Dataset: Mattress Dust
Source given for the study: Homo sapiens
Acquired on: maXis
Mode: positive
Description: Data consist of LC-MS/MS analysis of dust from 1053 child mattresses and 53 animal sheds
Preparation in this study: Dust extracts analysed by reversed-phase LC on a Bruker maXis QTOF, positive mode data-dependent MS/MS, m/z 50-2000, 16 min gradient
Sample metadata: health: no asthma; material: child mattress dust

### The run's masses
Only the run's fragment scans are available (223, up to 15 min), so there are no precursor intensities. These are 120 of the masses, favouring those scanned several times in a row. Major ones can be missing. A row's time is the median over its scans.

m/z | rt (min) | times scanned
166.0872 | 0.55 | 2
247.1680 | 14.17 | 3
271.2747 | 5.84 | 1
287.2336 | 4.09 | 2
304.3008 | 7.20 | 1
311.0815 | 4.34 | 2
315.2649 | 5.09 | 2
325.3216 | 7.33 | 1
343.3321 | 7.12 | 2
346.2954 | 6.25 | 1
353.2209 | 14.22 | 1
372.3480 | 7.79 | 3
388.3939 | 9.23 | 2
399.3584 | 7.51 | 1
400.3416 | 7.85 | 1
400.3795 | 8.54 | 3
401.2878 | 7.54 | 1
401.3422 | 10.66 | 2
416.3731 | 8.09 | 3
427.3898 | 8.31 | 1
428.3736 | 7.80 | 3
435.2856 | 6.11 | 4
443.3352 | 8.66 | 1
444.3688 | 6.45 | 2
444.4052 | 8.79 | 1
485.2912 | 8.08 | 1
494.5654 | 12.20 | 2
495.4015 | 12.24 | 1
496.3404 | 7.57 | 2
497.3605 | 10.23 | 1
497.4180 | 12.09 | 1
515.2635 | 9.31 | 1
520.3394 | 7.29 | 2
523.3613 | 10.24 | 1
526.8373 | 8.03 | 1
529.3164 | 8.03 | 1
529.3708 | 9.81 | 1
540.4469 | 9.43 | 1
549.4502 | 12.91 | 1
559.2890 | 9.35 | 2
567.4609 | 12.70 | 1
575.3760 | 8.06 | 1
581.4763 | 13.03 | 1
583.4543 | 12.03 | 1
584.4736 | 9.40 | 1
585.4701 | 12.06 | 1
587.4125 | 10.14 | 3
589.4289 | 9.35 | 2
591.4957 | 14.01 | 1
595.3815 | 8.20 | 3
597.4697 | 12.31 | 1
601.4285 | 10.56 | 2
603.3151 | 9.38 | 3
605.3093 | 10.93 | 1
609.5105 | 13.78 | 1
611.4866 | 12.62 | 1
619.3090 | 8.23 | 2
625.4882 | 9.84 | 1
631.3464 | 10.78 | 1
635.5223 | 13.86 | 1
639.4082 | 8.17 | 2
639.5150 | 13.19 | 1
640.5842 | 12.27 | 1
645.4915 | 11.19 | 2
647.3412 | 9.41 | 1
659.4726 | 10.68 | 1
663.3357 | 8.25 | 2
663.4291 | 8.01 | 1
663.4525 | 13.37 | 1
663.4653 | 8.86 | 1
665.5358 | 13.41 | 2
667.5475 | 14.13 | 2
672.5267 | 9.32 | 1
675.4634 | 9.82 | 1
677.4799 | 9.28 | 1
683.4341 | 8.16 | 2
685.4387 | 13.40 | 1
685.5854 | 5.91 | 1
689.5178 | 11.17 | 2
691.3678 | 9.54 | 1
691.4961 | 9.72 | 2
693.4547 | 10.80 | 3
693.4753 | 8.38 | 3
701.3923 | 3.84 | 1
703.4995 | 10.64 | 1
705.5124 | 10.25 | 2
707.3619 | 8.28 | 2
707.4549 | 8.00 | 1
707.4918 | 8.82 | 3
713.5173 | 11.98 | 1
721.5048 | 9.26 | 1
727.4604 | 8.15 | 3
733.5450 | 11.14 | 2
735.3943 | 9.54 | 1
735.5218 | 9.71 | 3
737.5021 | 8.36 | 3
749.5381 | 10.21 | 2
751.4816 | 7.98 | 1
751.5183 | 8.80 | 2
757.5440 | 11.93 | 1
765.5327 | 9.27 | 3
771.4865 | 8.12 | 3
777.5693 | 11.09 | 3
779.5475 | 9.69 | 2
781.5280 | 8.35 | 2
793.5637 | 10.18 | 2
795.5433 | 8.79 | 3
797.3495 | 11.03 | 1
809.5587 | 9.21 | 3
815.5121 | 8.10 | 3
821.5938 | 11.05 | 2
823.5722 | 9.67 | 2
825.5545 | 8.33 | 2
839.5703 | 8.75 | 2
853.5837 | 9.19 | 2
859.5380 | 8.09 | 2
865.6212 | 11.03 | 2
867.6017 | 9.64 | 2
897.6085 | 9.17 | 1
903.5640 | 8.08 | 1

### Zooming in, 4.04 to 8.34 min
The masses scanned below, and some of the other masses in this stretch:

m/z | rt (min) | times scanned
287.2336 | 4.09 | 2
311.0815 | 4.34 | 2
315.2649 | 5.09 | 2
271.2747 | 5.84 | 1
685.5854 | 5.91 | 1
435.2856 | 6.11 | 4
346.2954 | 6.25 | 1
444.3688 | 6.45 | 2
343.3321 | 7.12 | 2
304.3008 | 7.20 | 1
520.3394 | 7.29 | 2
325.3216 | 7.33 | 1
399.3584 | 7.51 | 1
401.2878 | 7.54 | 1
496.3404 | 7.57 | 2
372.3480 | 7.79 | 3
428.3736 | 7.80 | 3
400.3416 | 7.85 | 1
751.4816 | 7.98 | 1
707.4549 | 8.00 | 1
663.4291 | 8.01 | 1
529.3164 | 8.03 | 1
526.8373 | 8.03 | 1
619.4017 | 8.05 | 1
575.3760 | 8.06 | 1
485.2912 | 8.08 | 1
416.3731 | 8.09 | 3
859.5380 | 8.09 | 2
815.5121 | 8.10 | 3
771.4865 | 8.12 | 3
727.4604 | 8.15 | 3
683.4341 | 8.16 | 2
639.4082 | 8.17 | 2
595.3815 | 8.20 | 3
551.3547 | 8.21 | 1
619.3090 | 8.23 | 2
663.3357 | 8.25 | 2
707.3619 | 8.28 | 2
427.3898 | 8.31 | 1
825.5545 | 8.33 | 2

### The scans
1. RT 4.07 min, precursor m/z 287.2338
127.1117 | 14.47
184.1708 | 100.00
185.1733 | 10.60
Likely carboxymethyl-dimethyl-[3-(octanoylamino)propyl]azanium, CCCCCCCC(=O)NCCC[N+](C)(C)CC(=O)[O-] (C15H30N2O3, [M+H]+).
Fragment ions: m/z 127.1117 C8H15O+ from *C(=O)CCCCCCC | m/z 184.1708 C11H22NO+ from *CCCNC(=O)CCCCCCC
Ranked candidates for C15H30N2O3 [M+H]+: carboxymethyl-dimethyl-[3-(octanoylamino)propyl]azanium, CCCCCCCC(=O)NCCC[N+](C)(C)CC(=O)[O-], p=82% | not listed, p=18%

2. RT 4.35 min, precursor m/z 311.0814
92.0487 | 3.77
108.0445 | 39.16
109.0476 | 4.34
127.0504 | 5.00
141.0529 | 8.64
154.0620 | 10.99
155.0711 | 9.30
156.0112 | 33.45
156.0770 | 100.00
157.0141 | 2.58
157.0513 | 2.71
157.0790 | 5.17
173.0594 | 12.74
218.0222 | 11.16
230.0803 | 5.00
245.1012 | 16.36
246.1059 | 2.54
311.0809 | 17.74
Likely Sulfadimethoxine, COc1cc(NS(=O)(=O)c2ccc(N)cc2)nc(OC)n1 (C12H14N4O4S, [M+H]+).
Fragment ions: m/z 108.0445 C6H6NO+ | m/z 127.0504 C5H7N2O2+ | m/z 154.0620 C6H8N3O2+ from *Nc1cc(OC)nc(OC)n1 | m/z 155.0711 C8H11O3+ | m/z 156.0112 C6H6NO2S+ from *S(=O)(=O)c1ccc(N)cc1 | m/z 156.0770 C6H10N3O2+ from *Nc1cc(OC)nc(OC)n1 | m/z 218.0222 C6H8N3O4S+ from *S(=O)(=O)Nc1cc(OC)nc(OC)n1 | m/z 245.1012 C12H13N4O2+ | m/z 311.0809 C12H15N4O4S+ (precursor)
Ranked candidates for C12H14N4O4S [M+H]+: Sulfadimethoxine, COc1cc(NS(=O)(=O)c2ccc(N)cc2)nc(OC)n1, p=78% | sulphamoprine, COc1cc(OC)nc(NS(=O)(=O)c2ccc(N)cc2)n1, p=9% | Sulfadoxine, COc1ncnc(NS(=O)(=O)c2ccc(N)cc2)c1OC, p=5% | not listed, p=8%

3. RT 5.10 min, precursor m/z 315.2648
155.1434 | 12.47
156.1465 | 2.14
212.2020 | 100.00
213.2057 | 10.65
Tentatively 2-[3-(decanoylamino)propyl-dimethylazaniumyl]acetate, CCCCCCCCCC(=O)NCCC[N+](C)(C)CC(=O)[O-] (C17H34N2O3, [M+H]+).
Fragment ions: m/z 155.1434 C10H19O+ | m/z 212.2020 C13H26NO+
Ranked candidates for C17H34N2O3 [M+H]+: 2-[3-(decanoylamino)propyl-dimethylazaniumyl]acetate, CCCCCCCCCC(=O)NCCC[N+](C)(C)CC(=O)[O-], p=54% | not listed, p=46%

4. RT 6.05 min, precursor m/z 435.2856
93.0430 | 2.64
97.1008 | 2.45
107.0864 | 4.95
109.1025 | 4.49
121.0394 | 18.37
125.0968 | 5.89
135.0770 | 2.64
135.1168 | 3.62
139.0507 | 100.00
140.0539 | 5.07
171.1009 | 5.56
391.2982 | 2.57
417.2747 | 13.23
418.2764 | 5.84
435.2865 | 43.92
Likely formula C24H38N2O5 ([M+H]+, ion C24H39N2O5+).
Fragment ions: m/z 107.0864 C8H11+ | m/z 109.1025 C8H13+ | m/z 121.0394 C6H5N2O+ | m/z 125.0968 C8H13O+ | m/z 139.0507 C6H7N2O2+ | m/z 171.1009 C9H15O3+ | m/z 417.2747 C24H37N2O4+ | m/z 435.2865 C24H39N2O5+ (precursor)
Ranked candidates for C24H38N2O5 [M+H]+: O=C(O)CCCCCCCCCCCCCCCCC(=O)Nc1ncccc1C(=O)O (in silico), p=11% | not listed, p=89%

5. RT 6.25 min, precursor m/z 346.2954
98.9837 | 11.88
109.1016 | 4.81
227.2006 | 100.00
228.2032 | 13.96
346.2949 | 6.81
Best ion formula, uncertain: C19H40NO4+.
Fragment ions: m/z 109.1016 C8H13+ | m/z 227.2006 C14H27O2+ | m/z 346.2949 C19H40NO4+ (precursor)

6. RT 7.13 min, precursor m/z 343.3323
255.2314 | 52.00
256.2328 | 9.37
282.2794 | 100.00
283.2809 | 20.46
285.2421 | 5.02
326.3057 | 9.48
Likely formula C20H42N2O2 ([M+H]+, ion C20H43N2O2+).
Fragment ions: m/z 255.2314 C16H31O2+ | m/z 282.2794 C18H36NO+ | m/z 326.3057 C20H40NO2+

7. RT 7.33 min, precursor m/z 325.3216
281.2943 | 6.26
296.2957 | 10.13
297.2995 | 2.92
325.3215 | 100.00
Likely formula C20H40N2O ([M+H]+, ion C20H41N2O+).
Fragment ions: m/z 281.2943 C18H37N2+ | m/z 296.2957 C19H38NO+ | m/z 325.3215 C20H41N2O+ (precursor)
Ranked candidates for C20H40N2O [M+H]+: 2-(2-pentadecyl-4,5-dihydroimidazol-1-yl)ethanol, CCCCCCCCCCCCCCCC1=NCCN1CCO, p=44% | not listed, p=56%

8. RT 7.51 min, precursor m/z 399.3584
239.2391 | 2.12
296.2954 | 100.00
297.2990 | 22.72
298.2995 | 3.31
Likely pendecamaine, CCCCCCCCCCCCCCCC(=O)NCCC[N+](C)(C)CC(=O)[O-] or a close isomer (C23H46N2O3, [M+H]+).
Fragment ions: m/z 296.2954 C19H38NO+

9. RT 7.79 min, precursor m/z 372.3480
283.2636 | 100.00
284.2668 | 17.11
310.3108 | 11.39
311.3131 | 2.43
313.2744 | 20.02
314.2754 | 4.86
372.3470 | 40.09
Likely 2-hexadecanoyloxyethyl-(2-hydroxyethyl)-dimethylazanium, CCCCCCCCCCCCCCCC(=O)OCC[N+](C)(C)CCO or a close isomer (C22H46NO3, [M]+).
Fragment ions: m/z 283.2636 C18H35O2+ | m/z 310.3108 C20H40NO+ | m/z 313.2744 C19H37O3+ | m/z 372.3470 C22H46NO3+ (precursor)

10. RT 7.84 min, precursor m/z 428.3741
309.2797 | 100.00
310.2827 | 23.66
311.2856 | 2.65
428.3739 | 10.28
Tentatively CCCCCCCCC=CCCCCCCCC(=O)OCC[N+](C)(CCO)CCO or a related isomer (C25H50NO4, [M]+).
Fragment ions: m/z 309.2797 C20H37O2+ | m/z 428.3739 C25H50NO4+ (precursor)

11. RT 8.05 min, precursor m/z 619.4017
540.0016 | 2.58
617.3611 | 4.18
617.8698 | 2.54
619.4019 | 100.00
Best ion formula, uncertain: C30H60NaO11+. A better scan would help confirm this.

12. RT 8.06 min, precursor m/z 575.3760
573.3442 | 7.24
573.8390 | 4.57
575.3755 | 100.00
Ion formula C28H56NaO10+; adduct and structure open. Another ion of the same compound would help confirm this.

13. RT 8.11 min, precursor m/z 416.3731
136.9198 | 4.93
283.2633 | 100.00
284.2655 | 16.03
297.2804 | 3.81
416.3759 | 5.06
Best ion formula, uncertain: C24H50NO4+. Class: Fatty Acyls.
Fragment ions: m/z 283.2633 C18H35O2+ | m/z 416.3759 C24H50NO4+ (precursor)

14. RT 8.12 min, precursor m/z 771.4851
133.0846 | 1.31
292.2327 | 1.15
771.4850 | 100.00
Tentatively CCCCCCCCCc1ccc(OCCOCCOCCOCCOCCOCCOCCOCCOCCOCCOCCOCCO)cc1 or a related isomer (C39H72O13, [M+Na]+). Another ion of the same compound would help confirm this.
Fragment ions: m/z 133.0846 C6H13O3+ | m/z 771.4850 C39H72NaO13+ (precursor)

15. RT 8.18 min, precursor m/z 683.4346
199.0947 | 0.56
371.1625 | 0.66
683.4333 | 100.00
Tentatively Dereplicator Identification - 26-deoxylaidlomycin, CCC(=O)OC(C(C)C(=O)O)C(C)C1OC2(CCC(C)(C3CCC(C)(C4OC(C5OC(C)(O)C(C)CC5C)CC4C)O3)O2)CC(O)C1C (C37H62O11, [M+H]+). A better scan would help confirm this.
Fragment ions: m/z 199.0947 C10H15O4+ | m/z 371.1625 C25H23O3+ | m/z 683.4333 C37H63O11+ (precursor)
Ranked candidates for C37H62O11 [M+H]+: Dereplicator Identification - 26-deoxylaidlomycin, CCC(=O)OC(C(C)C(=O)O)C(C)C1OC2(CCC(C)(C3CCC(C)(C4OC(C5OC(C)(O)C(C)CC5C)CC4C)O3)O2)CC(O)C1C, p=60% | CCC(=O)OC(C(C)C(=O)O)C(C)C1OC2(CCC1C)CCC(C)(C1CCC(C)(C3OC(C4OC(O)(CO)C(C)CC4C)CC3C)O1)O2 (in silico), p=3% | not listed, p=37%

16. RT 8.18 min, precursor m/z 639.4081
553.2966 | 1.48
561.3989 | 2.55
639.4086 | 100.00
Likely Nonoxynol-9, CCCCCCCCCc1ccc(OCCOCCOCCOCCOCCOCCOCCOCCOCCO)cc1 or a close isomer (C33H60O10, [M+Na]+). A better scan would help confirm this.
Fragment ions: m/z 553.2966 C27H46NaO10+ | m/z 639.4086 C33H60NaO10+ (precursor)
Ranked candidates for C33H60O10 [M+Na]+: Nonoxynol-9, CCCCCCCCCc1ccc(OCCOCCOCCOCCOCCOCCOCCOCCOCCO)cc1, p=35% | CCCCCCCCCc1ccccc1OCCOCCOCCOCCOCCOCCOCCOCCOCCO, p=5% | not listed, p=60%

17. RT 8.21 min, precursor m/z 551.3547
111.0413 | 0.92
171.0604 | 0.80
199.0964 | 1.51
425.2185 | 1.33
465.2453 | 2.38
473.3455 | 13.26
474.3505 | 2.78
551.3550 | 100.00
Best ion formula, uncertain: C29H52NaO8+.

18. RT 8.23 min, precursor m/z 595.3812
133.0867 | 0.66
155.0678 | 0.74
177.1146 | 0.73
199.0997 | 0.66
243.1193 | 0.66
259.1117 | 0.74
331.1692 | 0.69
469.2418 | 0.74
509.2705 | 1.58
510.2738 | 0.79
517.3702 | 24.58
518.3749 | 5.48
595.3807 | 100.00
Best ion formula, uncertain: C33H55O9+. A better scan would help confirm this.

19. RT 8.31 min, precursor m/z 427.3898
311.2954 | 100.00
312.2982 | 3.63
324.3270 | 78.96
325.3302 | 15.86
Tentatively carboxymethyl-dimethyl-[3-(octadecanoylamino)propyl]azanium, CCCCCCCCCCCCCCCCCC(=O)NCCC[N+](C)(C)CC(=O)[O-] or a related isomer (C25H50N2O3, [M+H]+).
Fragment ions: m/z 311.2954 C20H39O2+ | m/z 324.3270 C21H42NO+

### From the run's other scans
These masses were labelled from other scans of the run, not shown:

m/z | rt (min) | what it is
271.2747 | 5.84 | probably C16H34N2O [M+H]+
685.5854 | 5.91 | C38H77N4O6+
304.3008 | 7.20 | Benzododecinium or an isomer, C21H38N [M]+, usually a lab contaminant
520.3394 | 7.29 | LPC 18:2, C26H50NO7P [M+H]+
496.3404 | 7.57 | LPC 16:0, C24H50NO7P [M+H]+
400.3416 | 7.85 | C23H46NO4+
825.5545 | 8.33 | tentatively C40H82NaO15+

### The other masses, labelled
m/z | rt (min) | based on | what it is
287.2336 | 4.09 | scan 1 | likely carboxymethyl-dimethyl-[3-(octanoylamino)propyl]azanium, C15H30N2O3 [M+H]+, usually a lab contaminant
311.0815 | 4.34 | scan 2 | likely Sulfadimethoxine, C12H14N4O4S [M+H]+, often an added standard
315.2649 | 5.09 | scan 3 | tentatively 2-[3-(decanoylamino)propyl-dimethylazaniumyl]acetate, C17H34N2O3 [M+H]+, usually a lab contaminant
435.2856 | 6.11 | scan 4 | probably C24H38N2O5 [M+H]+
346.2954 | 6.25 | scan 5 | tentatively C19H40NO4+
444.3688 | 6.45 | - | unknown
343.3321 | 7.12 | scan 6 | probably C20H42N2O2 [M+H]+
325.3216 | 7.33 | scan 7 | probably C20H40N2O [M+H]+
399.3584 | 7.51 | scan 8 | likely pendecamaine or an isomer, C23H46N2O3 [M+H]+, usually a lab contaminant
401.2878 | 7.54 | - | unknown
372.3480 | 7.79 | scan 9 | likely 2-hexadecanoyloxyethyl-(2-hydroxyethyl)-dimethylazanium or an isomer, C22H46NO3 [M]+
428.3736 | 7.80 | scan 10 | tentatively CCCCCCCCC=CCCCCCCCC(=O)OCC[N+](C)(CCO)CCO or an isomer, C25H50NO4 [M]+, usually a lab contaminant
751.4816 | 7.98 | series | probably a PEG-type polymer or detergent, one of a series 44.026 Da apart in neutral mass
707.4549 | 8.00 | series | probably a PEG-type polymer or detergent, one of a series 44.026 Da apart in neutral mass
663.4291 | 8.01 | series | probably a PEG-type polymer or detergent, one of a series 44.026 Da apart in neutral mass
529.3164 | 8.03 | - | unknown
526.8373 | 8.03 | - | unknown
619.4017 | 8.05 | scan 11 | tentatively C30H60NaO11+, in a PEG-type series, so probably a contaminant
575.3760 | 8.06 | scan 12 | probably C28H56NaO10+, in a PEG-type series, so probably a contaminant
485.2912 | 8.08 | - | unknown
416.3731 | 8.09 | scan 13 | tentatively C24H50NO4+
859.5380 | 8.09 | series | probably a PEG-type polymer or detergent, one of a series 44.026 Da apart in neutral mass
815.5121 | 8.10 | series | probably a PEG-type polymer or detergent, one of a series 44.026 Da apart in neutral mass
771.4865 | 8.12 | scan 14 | tentatively CCCCCCCCCc1ccc(OCCOCCOCCOCCOCCOCCOCCOCCOCCOCCOCCOCCO)cc1 or an isomer, C39H72O13 [M+Na]+, usually a lab contaminant
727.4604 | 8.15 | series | probably a PEG-type polymer or detergent, one of a series 44.026 Da apart in neutral mass
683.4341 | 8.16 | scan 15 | tentatively Dereplicator Identification - 26-deoxylaidlomycin, C37H62O11 [M+H]+, though it lies in a PEG-type series
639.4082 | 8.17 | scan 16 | likely Nonoxynol-9 or an isomer, C33H60O10 [M+Na]+, usually a lab contaminant
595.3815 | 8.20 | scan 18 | tentatively C33H55O9+, in a PEG-type series, so probably a contaminant
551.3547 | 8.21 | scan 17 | tentatively C29H52NaO8+, in a PEG-type series, so probably a contaminant
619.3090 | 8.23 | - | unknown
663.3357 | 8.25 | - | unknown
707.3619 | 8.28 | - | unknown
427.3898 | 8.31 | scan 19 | tentatively carboxymethyl-dimethyl-[3-(octadecanoylamino)propyl]azanium or an isomer, C25H50N2O3 [M+H]+, usually a lab contaminant